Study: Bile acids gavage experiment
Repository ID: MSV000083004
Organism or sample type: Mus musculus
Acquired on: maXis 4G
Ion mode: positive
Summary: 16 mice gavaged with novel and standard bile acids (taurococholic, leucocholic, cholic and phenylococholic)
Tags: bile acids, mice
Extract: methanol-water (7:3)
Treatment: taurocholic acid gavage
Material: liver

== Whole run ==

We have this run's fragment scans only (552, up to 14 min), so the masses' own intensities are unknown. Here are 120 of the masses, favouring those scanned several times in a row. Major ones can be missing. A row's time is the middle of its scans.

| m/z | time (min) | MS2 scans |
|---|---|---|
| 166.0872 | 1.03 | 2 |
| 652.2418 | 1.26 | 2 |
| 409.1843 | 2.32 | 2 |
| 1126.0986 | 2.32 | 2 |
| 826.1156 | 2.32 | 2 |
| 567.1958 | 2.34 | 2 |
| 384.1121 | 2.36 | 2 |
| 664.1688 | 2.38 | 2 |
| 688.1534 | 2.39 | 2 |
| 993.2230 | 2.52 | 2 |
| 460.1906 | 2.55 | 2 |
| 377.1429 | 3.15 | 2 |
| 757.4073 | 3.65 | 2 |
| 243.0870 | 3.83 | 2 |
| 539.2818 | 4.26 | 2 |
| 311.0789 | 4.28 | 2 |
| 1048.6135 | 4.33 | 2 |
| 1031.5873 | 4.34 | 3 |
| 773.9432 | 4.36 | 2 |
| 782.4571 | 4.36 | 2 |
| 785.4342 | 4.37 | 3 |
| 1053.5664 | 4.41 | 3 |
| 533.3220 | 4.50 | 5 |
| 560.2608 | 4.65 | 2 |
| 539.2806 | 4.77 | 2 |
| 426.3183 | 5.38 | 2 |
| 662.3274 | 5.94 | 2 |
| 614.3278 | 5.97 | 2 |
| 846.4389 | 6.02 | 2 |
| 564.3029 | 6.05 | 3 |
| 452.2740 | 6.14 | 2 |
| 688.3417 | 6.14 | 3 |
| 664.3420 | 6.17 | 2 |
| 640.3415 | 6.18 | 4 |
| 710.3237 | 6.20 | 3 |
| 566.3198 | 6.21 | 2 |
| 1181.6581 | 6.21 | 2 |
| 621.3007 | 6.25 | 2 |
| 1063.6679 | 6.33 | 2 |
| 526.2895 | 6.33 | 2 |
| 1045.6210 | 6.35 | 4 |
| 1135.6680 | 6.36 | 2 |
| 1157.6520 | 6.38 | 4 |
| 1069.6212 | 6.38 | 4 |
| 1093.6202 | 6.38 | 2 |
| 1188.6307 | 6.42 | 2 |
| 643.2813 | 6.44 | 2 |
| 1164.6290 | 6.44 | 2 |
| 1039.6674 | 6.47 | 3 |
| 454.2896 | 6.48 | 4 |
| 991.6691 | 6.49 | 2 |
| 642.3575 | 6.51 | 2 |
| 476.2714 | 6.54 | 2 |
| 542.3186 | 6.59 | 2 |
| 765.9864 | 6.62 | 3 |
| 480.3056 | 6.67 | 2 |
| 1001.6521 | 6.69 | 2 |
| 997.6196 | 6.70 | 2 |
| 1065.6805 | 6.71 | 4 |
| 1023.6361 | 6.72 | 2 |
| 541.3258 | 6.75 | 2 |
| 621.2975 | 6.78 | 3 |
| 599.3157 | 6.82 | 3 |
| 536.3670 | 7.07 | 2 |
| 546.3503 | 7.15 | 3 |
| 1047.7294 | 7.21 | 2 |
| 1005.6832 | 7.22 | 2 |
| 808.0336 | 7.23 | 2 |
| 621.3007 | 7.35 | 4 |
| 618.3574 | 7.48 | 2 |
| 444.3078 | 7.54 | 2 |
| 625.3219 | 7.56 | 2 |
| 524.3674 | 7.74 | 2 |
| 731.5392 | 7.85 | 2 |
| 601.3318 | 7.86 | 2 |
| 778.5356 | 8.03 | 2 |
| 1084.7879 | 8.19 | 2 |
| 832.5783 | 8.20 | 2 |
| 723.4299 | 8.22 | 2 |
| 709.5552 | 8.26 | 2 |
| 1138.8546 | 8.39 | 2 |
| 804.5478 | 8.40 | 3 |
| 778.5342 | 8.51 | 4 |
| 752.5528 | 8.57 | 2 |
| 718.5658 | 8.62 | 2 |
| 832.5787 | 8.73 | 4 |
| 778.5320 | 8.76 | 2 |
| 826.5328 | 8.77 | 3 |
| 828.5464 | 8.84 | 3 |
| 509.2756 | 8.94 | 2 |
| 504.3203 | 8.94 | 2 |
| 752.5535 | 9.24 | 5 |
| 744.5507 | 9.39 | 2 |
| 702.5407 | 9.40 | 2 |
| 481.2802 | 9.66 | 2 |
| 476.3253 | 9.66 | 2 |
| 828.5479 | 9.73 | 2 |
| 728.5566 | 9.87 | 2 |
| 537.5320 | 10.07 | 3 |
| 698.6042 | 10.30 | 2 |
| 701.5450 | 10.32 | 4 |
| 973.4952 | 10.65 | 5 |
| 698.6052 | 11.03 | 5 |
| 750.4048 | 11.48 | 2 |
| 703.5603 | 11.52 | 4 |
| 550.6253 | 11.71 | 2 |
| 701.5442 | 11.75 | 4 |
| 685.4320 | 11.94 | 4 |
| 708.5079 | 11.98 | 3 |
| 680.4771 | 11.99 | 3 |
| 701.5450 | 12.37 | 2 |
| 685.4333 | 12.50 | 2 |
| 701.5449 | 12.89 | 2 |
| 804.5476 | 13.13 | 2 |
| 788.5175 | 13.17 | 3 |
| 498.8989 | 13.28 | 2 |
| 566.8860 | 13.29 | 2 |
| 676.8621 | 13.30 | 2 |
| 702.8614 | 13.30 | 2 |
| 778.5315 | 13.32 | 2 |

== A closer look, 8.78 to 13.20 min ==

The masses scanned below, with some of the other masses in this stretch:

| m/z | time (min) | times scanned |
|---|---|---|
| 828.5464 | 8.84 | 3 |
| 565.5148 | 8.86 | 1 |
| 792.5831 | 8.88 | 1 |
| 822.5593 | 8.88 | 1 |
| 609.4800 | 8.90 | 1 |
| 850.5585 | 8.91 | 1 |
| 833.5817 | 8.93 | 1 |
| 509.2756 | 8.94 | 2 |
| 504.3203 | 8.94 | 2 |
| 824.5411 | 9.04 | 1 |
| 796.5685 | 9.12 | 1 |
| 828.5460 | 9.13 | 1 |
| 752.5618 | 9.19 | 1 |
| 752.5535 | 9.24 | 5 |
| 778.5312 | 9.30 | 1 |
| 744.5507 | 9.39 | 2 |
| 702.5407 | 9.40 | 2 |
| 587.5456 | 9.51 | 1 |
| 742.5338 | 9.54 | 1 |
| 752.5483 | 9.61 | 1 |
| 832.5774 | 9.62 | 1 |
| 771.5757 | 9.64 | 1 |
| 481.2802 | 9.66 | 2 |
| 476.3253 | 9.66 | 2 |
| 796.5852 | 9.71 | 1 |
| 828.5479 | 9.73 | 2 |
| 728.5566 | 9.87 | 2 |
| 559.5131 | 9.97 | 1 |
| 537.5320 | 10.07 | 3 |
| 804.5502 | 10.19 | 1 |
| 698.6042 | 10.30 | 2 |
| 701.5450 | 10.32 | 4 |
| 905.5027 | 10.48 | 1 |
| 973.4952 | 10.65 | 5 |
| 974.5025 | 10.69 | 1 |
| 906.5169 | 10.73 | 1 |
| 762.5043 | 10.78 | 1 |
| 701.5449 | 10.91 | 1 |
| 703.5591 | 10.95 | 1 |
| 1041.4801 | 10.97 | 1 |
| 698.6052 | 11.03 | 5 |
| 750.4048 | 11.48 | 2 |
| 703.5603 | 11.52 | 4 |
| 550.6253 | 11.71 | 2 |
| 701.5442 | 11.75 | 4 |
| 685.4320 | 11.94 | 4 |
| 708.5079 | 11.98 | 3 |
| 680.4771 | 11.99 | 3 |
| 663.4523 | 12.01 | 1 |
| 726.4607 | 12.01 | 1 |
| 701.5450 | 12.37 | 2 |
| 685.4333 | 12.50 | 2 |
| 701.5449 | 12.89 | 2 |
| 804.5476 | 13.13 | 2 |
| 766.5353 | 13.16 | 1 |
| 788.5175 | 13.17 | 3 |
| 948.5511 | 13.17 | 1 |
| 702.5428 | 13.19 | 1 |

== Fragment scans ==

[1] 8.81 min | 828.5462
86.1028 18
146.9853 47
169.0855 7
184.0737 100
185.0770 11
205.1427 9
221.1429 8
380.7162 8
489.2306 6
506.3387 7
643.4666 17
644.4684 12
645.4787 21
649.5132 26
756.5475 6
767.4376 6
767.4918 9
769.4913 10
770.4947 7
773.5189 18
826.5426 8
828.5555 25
Probably PC 40:9, C48H78NO8P, as [M+H]+.
Assigned peaks:
- m/z 828.5555 C48H79NO8P+ precursor
- m/z 773.5189 C48H72NO5P+•
- m/z 506.3387 C29H49NO4P+
- m/z 184.0737 C5H15NO4P+
- m/z 169.0855 C9H13O3+
- m/z 146.9853 C4H4O4P+

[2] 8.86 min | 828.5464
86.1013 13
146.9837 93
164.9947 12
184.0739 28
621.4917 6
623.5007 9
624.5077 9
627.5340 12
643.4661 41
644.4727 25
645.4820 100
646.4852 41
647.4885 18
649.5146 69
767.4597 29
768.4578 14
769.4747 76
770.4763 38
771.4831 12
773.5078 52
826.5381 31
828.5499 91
Ion formula probably C46H80NNaO8P+.
Assigned peaks:
- m/z 828.5499 C46H80NNaO8P+ precursor
- m/z 773.5078 C43H75NaO8P+ (C3H5N lost)
- m/z 771.4831 C42H71NNaO8P+•
- m/z 624.5077 C35H72NNaO4P+
- m/z 146.9837 C4H4O4P+

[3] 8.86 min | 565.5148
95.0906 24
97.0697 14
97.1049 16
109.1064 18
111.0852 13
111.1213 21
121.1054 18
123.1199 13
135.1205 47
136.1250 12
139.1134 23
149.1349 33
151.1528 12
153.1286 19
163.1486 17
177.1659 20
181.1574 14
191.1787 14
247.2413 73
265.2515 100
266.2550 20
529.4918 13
Ion formula probably C36H69O4+. This scan alone may not settle the call. Much of the strong signal is not assigned to this ion.

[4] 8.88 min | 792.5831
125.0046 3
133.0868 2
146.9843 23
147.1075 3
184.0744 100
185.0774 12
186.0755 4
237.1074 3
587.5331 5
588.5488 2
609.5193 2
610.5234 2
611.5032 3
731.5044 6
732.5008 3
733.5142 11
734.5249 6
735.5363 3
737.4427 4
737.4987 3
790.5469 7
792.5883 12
Ion formula probably C46H83NO7P+. This spectrum alone may not be enough to confirm it.
Assigned peaks:
- m/z 792.5883 C46H83NO7P+ precursor
- m/z 184.0744 C5H15NO4P+
- m/z 146.9843 C4H4O4P+

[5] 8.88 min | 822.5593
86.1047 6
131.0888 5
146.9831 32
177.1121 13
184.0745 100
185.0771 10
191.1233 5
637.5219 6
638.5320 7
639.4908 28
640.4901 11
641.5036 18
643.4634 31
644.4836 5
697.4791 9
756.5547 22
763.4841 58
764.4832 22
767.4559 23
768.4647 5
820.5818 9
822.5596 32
Likely formula C46H80NO9P ([M+H]+, ion C46H81NO9P+). Class: Glycerophospholipids.
Assigned peaks:
- m/z 822.5596 C46H81NO9P+ precursor
- m/z 756.5547 C42H79NO8P+ (C4H2O lost)
- m/z 697.4791 C39H70O8P+ (C7H11NO lost)
- m/z 644.4836 C39H67NO4P+ (C7H14O5 lost)
- m/z 639.4908 C41H68O3P+ (C5H13NO6 lost)
- m/z 637.5219 C42H69O4+ (C4H12NO5P lost)
- m/z 184.0745 C5H15NO4P+

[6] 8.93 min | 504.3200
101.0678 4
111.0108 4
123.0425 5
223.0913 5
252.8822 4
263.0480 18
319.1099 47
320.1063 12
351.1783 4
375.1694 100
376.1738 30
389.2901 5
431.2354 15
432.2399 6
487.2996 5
Ion formula probably C31H42N3O3+. This scan alone may not settle the call.
Assigned peaks:
- m/z 431.2354 C27H31N2O3+ (C4H11N lost)
- m/z 375.1694 C23H23N2O3+ (C8H19N lost)
- m/z 319.1099 C19H15N2O3+ (C12H27N lost)

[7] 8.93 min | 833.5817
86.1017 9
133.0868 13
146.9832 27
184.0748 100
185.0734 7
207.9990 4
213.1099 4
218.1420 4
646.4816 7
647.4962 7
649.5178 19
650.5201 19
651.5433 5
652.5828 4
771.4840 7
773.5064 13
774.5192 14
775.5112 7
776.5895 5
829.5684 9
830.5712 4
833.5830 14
Ion formula probably C48H83NO8P+. What was isolated is the M+1 isotope of that ion.

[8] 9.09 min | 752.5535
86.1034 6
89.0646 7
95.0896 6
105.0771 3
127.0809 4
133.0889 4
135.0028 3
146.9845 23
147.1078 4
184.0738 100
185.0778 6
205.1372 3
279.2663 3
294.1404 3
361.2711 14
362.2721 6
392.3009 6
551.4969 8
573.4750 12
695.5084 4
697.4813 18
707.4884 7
Likely formula C43H78NO7P ([M+H]+, ion C43H79NO7P+). Class: Glycerophospholipids.
Assigned peaks:
- m/z 184.0738 C5H15NO4P+
- m/z 146.9845 C4H4O4P+

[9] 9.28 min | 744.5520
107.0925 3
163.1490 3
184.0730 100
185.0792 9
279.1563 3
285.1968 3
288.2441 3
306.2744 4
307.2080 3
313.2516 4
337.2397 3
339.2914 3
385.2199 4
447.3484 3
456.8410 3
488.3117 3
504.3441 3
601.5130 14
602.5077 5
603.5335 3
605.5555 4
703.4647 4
Composition C41H79NO8P+; not identified further. This scan alone may not settle the call.
Assigned peaks:
- m/z 184.0730 C5H15NO4P+

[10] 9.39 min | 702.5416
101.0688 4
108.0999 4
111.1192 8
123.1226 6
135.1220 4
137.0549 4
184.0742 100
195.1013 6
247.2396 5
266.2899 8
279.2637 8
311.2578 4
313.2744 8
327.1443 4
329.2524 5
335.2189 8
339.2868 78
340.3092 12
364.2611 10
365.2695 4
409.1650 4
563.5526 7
Composition C39H77NO7P+; not identified further. Class: Glycerophospholipids. This scan alone may not settle the call.
Assigned peaks:
- m/z 365.2695 C22H37O4+
- m/z 364.2611 C18H39NO4P+
- m/z 313.2744 C19H37O3+
- m/z 311.2578 C19H35O3+
- m/z 195.1013 C11H15O3+
- m/z 184.0742 C5H15NO4P+

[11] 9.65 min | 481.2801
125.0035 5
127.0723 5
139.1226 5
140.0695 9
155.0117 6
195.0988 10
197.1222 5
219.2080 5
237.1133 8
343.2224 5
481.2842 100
Composition C30H38N2NaO2+; not identified further. This ion alone may not settle the call.
Assigned peaks:
- m/z 481.2842 C30H38N2NaO2+ precursor
- m/z 237.1133 C14H16NNaO+•
- m/z 140.0695 C5H11NNaO2+
- m/z 139.1226 C8H15N2+
- m/z 127.0723 C5H12NaO2+

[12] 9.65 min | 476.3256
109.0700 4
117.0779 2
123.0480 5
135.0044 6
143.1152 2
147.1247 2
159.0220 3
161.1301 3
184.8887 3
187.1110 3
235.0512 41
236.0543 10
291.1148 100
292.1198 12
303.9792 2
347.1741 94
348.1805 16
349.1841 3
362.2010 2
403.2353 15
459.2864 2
Ion formula probably C28H47NO3P+. This scan alone may not settle the call.

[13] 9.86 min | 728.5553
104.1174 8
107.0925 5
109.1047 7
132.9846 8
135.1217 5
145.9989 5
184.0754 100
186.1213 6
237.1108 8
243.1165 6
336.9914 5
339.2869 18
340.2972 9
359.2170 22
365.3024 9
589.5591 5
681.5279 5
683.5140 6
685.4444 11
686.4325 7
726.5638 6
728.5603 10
Ion formula probably C41H79NO7P+.
Assigned peaks:
- m/z 728.5603 C41H79NO7P+ precursor
- m/z 589.5591 C39H73O3+ (C2H6NO4P lost)
- m/z 243.1165 C19H15+
- m/z 184.0754 C12H10NO+

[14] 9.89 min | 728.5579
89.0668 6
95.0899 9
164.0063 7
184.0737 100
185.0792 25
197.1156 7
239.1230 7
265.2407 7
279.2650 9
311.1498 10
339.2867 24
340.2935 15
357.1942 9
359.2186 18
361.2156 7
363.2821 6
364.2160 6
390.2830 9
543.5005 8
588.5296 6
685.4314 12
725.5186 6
Ion formula probably C41H79NO7P+. This scan alone may not settle the call.
Assigned peaks:
- m/z 359.2186 C15H36O7P+
- m/z 184.0737 C5H15NO4P+

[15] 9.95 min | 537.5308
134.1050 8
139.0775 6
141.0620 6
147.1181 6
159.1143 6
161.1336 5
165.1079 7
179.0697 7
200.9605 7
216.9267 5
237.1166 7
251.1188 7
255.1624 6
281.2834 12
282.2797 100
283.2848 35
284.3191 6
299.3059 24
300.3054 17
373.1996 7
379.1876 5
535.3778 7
Ion formula probably C34H69N2O2+.
Assigned peaks:
- m/z 299.3059 C18H39N2O+
- m/z 282.2797 C18H36NO+
- m/z 281.2834 C19H37O+
- m/z 161.1336 C12H17+
- m/z 147.1181 C11H15+
Ranked candidates for C34H68N2O2 [M+H]+:
- N-[2-(hexadecanoylamino)ethyl]hexadecanamide, CCCCCCCCCCCCCCCC(=O)NCCNC(=O)CCCCCCCCCCCCCCC (30%)
- 2-hexyl-N-[2-(2-hexyldecanoylamino)ethyl]decanamide, CCCCCCCCC(CCCCCC)C(=O)NCCNC(=O)C(CCCCCC)CCCCCCCC (3%)
- not listed (67%)

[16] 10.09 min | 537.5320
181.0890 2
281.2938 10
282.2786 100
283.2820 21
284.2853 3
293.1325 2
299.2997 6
[M+H]+ of C34H68N2O2; a weak lead is N-[2-(hexadecanoylamino)ethyl]hexadecanamide, CCCCCCCCCCCCCCCC(=O)NCCNC(=O)CCCCCCCCCCCCCCC or something close to it. This scan alone may not settle the call.
Assigned peaks:
- m/z 282.2786 C18H36NO+

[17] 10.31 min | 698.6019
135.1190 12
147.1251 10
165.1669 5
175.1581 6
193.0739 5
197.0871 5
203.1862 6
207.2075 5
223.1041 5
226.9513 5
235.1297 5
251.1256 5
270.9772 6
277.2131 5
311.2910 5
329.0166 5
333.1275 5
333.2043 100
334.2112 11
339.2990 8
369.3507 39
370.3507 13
Ion formula probably C45H80NO4+. This ion alone may not settle the call.

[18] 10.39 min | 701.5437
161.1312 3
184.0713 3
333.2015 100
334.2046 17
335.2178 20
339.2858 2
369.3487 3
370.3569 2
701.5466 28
Ion formula probably C40H78O7P+. This ion alone may not settle the call. Much of the strong signal is not assigned to this ion.

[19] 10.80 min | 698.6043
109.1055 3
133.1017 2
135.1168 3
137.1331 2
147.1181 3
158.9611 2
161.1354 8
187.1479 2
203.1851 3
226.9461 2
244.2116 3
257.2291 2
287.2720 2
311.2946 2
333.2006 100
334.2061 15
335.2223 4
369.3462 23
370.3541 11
Ion formula probably C45H80NO4+. This ion alone may not settle the call. Much of the strong signal is not assigned to this ion.

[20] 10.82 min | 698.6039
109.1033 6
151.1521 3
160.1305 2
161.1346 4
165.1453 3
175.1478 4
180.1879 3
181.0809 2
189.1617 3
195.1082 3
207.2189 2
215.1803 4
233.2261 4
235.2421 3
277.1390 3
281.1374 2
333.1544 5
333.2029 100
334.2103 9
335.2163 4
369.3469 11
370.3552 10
Ion formula probably C45H80NO4+. This ion alone may not settle the call.

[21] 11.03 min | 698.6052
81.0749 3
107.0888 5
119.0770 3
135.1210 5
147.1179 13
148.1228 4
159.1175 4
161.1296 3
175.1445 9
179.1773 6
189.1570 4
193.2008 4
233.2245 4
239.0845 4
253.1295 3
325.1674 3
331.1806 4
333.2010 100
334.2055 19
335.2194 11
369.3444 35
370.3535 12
Ion formula probably C45H80NO4+. This ion alone may not settle the call. Much of the strong signal is not assigned to this ion.

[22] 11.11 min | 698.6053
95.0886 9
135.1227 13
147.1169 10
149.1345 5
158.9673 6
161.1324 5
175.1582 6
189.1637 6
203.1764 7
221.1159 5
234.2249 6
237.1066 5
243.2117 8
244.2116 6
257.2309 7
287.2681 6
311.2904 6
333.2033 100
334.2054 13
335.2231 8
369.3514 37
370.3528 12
Ion formula probably C45H80NO4+.

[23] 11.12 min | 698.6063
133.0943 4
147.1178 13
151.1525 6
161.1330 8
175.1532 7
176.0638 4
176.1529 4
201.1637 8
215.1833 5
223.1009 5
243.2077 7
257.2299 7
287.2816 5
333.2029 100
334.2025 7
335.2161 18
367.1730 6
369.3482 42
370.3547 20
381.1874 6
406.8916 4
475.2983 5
Ion formula probably C45H80NO4+. This ion alone may not settle the call.

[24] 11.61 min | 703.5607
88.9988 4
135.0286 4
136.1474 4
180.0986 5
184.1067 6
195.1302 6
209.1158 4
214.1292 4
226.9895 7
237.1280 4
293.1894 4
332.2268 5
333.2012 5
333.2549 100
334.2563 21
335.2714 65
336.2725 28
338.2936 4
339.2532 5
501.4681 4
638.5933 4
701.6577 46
Ion formula probably C45H76NaO4+. This scan alone may not settle the call.
Assigned peaks:
- m/z 501.4681 C34H61O2+
- m/z 339.2532 C20H35O4+

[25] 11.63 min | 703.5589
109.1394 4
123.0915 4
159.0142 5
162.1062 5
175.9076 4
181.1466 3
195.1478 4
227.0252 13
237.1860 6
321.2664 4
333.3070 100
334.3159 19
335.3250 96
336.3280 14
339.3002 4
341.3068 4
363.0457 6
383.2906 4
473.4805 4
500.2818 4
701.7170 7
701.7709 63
Ion formula probably C45H76NaO4+. This scan alone may not settle the call. Much of the strong signal is not assigned to this ion.

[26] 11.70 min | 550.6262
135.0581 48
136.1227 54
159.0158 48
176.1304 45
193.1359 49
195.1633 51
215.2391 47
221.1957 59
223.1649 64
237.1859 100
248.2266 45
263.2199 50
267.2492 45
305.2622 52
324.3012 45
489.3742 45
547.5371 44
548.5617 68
Ion formula probably C38H80N+. This scan alone may not settle the call.

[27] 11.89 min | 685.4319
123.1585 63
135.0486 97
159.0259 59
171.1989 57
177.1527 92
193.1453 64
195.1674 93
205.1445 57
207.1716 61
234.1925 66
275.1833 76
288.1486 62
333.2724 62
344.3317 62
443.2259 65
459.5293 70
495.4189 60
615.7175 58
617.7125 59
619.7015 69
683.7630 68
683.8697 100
Composition C42H63NaO4P+; not identified further. This ion alone may not settle the call.

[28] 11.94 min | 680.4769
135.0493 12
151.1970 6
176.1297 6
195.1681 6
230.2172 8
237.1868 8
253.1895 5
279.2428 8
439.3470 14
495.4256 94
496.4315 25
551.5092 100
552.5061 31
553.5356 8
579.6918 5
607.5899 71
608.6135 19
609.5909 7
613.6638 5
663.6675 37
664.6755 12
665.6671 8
Ion formula probably C42H67NO4P+. This scan alone may not settle the call.

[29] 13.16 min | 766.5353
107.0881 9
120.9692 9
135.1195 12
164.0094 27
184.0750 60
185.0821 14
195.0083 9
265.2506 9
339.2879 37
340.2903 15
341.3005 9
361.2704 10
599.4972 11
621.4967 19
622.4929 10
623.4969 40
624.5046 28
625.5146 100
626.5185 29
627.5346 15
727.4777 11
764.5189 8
Composition C43H77NO8P+; not identified further. Class: Glycerophospholipids.
Assigned peaks:
- m/z 627.5346 C41H71O4+ (C2H6NO4P lost)
- m/z 185.0821 C9H13O4+
- m/z 120.9692 C2H2O4P+

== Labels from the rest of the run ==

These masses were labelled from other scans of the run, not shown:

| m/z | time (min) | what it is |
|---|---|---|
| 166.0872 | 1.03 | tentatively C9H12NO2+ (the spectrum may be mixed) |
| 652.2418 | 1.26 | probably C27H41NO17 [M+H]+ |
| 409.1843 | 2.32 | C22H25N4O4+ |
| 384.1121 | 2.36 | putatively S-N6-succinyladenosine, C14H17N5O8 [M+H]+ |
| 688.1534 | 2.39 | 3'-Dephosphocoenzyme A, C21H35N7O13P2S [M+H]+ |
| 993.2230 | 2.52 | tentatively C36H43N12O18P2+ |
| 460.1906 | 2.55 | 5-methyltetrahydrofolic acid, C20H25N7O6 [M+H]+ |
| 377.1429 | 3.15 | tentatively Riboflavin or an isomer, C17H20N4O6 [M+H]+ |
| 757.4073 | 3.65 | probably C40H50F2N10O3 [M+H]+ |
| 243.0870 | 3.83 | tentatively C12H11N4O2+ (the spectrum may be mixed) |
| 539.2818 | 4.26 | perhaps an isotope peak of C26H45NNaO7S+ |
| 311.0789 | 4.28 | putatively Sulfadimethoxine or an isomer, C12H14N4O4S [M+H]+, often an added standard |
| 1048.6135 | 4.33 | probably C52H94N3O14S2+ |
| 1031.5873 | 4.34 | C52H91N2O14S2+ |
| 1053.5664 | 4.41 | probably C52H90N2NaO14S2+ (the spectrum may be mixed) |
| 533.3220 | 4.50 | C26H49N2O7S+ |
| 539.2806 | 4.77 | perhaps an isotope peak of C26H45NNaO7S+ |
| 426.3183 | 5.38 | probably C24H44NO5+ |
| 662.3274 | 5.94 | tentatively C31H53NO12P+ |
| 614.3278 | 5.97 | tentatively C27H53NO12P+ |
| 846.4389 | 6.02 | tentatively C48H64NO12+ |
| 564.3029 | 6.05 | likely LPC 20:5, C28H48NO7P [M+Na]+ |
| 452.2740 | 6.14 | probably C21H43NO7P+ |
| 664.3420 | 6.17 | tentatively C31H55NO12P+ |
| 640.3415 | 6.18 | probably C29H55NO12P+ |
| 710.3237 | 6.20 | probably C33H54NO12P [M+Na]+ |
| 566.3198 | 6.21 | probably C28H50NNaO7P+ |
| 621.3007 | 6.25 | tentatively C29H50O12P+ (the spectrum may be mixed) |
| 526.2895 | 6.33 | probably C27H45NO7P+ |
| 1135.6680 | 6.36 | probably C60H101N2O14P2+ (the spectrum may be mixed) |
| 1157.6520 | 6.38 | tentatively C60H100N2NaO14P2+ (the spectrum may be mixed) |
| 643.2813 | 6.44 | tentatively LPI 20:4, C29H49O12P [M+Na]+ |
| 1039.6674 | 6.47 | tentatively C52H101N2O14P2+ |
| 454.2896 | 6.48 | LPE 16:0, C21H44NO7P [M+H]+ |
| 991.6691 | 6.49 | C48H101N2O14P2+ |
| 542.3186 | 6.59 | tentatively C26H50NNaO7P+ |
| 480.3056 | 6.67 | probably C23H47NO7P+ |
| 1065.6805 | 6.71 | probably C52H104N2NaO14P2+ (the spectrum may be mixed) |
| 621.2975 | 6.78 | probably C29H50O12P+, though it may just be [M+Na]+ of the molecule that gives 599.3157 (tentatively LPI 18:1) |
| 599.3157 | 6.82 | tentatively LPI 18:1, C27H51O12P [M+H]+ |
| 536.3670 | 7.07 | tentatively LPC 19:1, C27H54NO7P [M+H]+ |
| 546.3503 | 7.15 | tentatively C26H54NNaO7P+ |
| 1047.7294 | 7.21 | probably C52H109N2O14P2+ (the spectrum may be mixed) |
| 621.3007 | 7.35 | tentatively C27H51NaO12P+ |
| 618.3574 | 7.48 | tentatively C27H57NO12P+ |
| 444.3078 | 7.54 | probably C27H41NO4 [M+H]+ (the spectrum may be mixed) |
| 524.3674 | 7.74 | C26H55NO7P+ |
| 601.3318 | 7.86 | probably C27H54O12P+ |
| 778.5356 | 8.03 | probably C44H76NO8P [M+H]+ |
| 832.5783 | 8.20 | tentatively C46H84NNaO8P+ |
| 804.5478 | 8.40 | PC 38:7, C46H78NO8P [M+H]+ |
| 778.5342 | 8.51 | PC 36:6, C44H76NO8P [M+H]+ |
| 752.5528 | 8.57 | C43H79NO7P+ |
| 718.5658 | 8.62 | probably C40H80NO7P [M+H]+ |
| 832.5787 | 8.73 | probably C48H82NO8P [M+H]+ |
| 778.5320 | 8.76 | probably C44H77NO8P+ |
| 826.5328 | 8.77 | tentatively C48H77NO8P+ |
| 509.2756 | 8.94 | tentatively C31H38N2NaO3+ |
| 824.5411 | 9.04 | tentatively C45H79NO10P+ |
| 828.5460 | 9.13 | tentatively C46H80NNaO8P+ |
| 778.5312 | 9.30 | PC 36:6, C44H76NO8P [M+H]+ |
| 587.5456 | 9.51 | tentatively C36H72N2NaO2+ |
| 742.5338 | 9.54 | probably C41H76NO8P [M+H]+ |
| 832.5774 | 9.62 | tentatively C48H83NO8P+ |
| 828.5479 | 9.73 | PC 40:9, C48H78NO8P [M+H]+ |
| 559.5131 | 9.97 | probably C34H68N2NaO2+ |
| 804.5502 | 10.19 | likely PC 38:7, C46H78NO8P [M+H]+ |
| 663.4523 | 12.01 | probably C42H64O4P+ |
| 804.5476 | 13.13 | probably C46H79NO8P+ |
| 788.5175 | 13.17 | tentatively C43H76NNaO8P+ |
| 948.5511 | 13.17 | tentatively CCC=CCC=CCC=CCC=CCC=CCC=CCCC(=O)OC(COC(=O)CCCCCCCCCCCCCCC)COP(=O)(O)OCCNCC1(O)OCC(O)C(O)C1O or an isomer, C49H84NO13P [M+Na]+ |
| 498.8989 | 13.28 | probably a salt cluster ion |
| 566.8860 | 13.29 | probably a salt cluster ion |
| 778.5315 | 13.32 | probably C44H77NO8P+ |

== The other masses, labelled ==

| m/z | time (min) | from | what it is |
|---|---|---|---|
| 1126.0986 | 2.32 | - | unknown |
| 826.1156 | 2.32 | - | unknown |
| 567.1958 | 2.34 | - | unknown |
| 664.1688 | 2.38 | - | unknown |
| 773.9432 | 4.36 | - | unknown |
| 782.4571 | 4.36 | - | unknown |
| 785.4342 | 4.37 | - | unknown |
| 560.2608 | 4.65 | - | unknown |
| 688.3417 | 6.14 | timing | probably [M+H]+ of the molecule that gives 710.3237 (C33H54NO12P) |
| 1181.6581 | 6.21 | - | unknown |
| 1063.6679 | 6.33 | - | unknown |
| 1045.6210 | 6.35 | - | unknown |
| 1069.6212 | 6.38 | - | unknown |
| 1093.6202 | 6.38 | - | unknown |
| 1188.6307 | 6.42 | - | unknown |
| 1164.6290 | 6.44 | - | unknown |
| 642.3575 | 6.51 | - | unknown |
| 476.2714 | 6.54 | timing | probably [M+Na]+ of the molecule that gives 454.2896 (LPE 16:0) |
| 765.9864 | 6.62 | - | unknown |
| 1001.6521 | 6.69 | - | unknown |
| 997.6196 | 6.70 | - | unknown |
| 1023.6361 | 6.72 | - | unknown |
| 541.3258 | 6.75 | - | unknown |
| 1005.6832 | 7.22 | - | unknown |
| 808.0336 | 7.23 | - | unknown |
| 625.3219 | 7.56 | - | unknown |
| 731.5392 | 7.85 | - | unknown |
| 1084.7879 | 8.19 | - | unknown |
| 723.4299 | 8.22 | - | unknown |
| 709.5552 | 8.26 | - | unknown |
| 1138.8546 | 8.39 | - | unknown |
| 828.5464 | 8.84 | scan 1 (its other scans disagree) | likely PC 40:9, C48H78NO8P [M+H]+ |
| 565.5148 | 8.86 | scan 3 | tentatively C36H69O4+ (the spectrum may be mixed) |
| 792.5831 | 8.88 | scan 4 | tentatively C46H83NO7P+ |
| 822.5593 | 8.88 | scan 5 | probably C46H80NO9P [M+H]+ |
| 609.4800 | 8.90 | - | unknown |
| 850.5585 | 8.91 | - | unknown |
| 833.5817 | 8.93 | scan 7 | perhaps an isotope peak of C48H83NO8P+ |
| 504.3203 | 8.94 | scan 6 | tentatively C31H42N3O3+ |
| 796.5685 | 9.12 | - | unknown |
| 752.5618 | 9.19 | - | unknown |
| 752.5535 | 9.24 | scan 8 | probably C43H78NO7P [M+H]+ |
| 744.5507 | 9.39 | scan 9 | probably C41H79NO8P+ |
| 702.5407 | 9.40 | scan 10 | probably C39H77NO7P+ |
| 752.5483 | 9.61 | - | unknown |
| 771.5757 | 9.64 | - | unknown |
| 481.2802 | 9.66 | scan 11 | probably C30H38N2NaO2+ |
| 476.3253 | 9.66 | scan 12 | tentatively C28H47NO3P+ |
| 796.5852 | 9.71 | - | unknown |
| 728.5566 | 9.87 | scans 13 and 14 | tentatively C41H79NO7P+ |
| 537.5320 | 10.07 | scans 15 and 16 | tentatively N-[2-(hexadecanoylamino)ethyl]hexadecanamide or an isomer, C34H68N2O2 [M+H]+, usually a lab contaminant |
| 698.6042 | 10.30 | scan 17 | tentatively C45H80NO4+ |
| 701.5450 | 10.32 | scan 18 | tentatively C40H78O7P+ (the spectrum may be mixed) |
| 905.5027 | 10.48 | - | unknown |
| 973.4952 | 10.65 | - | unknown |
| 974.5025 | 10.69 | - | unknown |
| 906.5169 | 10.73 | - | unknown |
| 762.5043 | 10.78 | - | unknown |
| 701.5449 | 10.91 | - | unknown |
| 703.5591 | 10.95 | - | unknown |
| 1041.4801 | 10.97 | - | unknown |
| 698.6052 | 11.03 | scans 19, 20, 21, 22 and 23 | tentatively C45H80NO4+ (the spectrum may be mixed) |
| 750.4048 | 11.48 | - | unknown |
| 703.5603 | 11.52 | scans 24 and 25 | tentatively C45H76NaO4+ |
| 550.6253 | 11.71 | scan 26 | tentatively C38H80N+ |
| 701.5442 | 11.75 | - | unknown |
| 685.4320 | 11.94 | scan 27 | probably C42H63NaO4P+ |
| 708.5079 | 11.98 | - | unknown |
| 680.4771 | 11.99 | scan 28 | tentatively C42H67NO4P+ |
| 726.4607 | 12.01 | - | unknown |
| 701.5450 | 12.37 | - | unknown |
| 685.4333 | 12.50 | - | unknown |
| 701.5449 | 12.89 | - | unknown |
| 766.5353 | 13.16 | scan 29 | C43H77NO8P+ |
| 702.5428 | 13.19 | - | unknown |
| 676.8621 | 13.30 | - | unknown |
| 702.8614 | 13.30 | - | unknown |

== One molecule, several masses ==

- At 6.20 min, 2 masses probably come from one molecule, C33H54NO12P: 710.3237 [M+Na]+ and 688.3417 [M+H]+.
- At 6.48 min, 2 masses probably come from one molecule, LPE 16:0 (C21H44NO7P): 454.2896 [M+H]+ and 476.2714 [M+Na]+.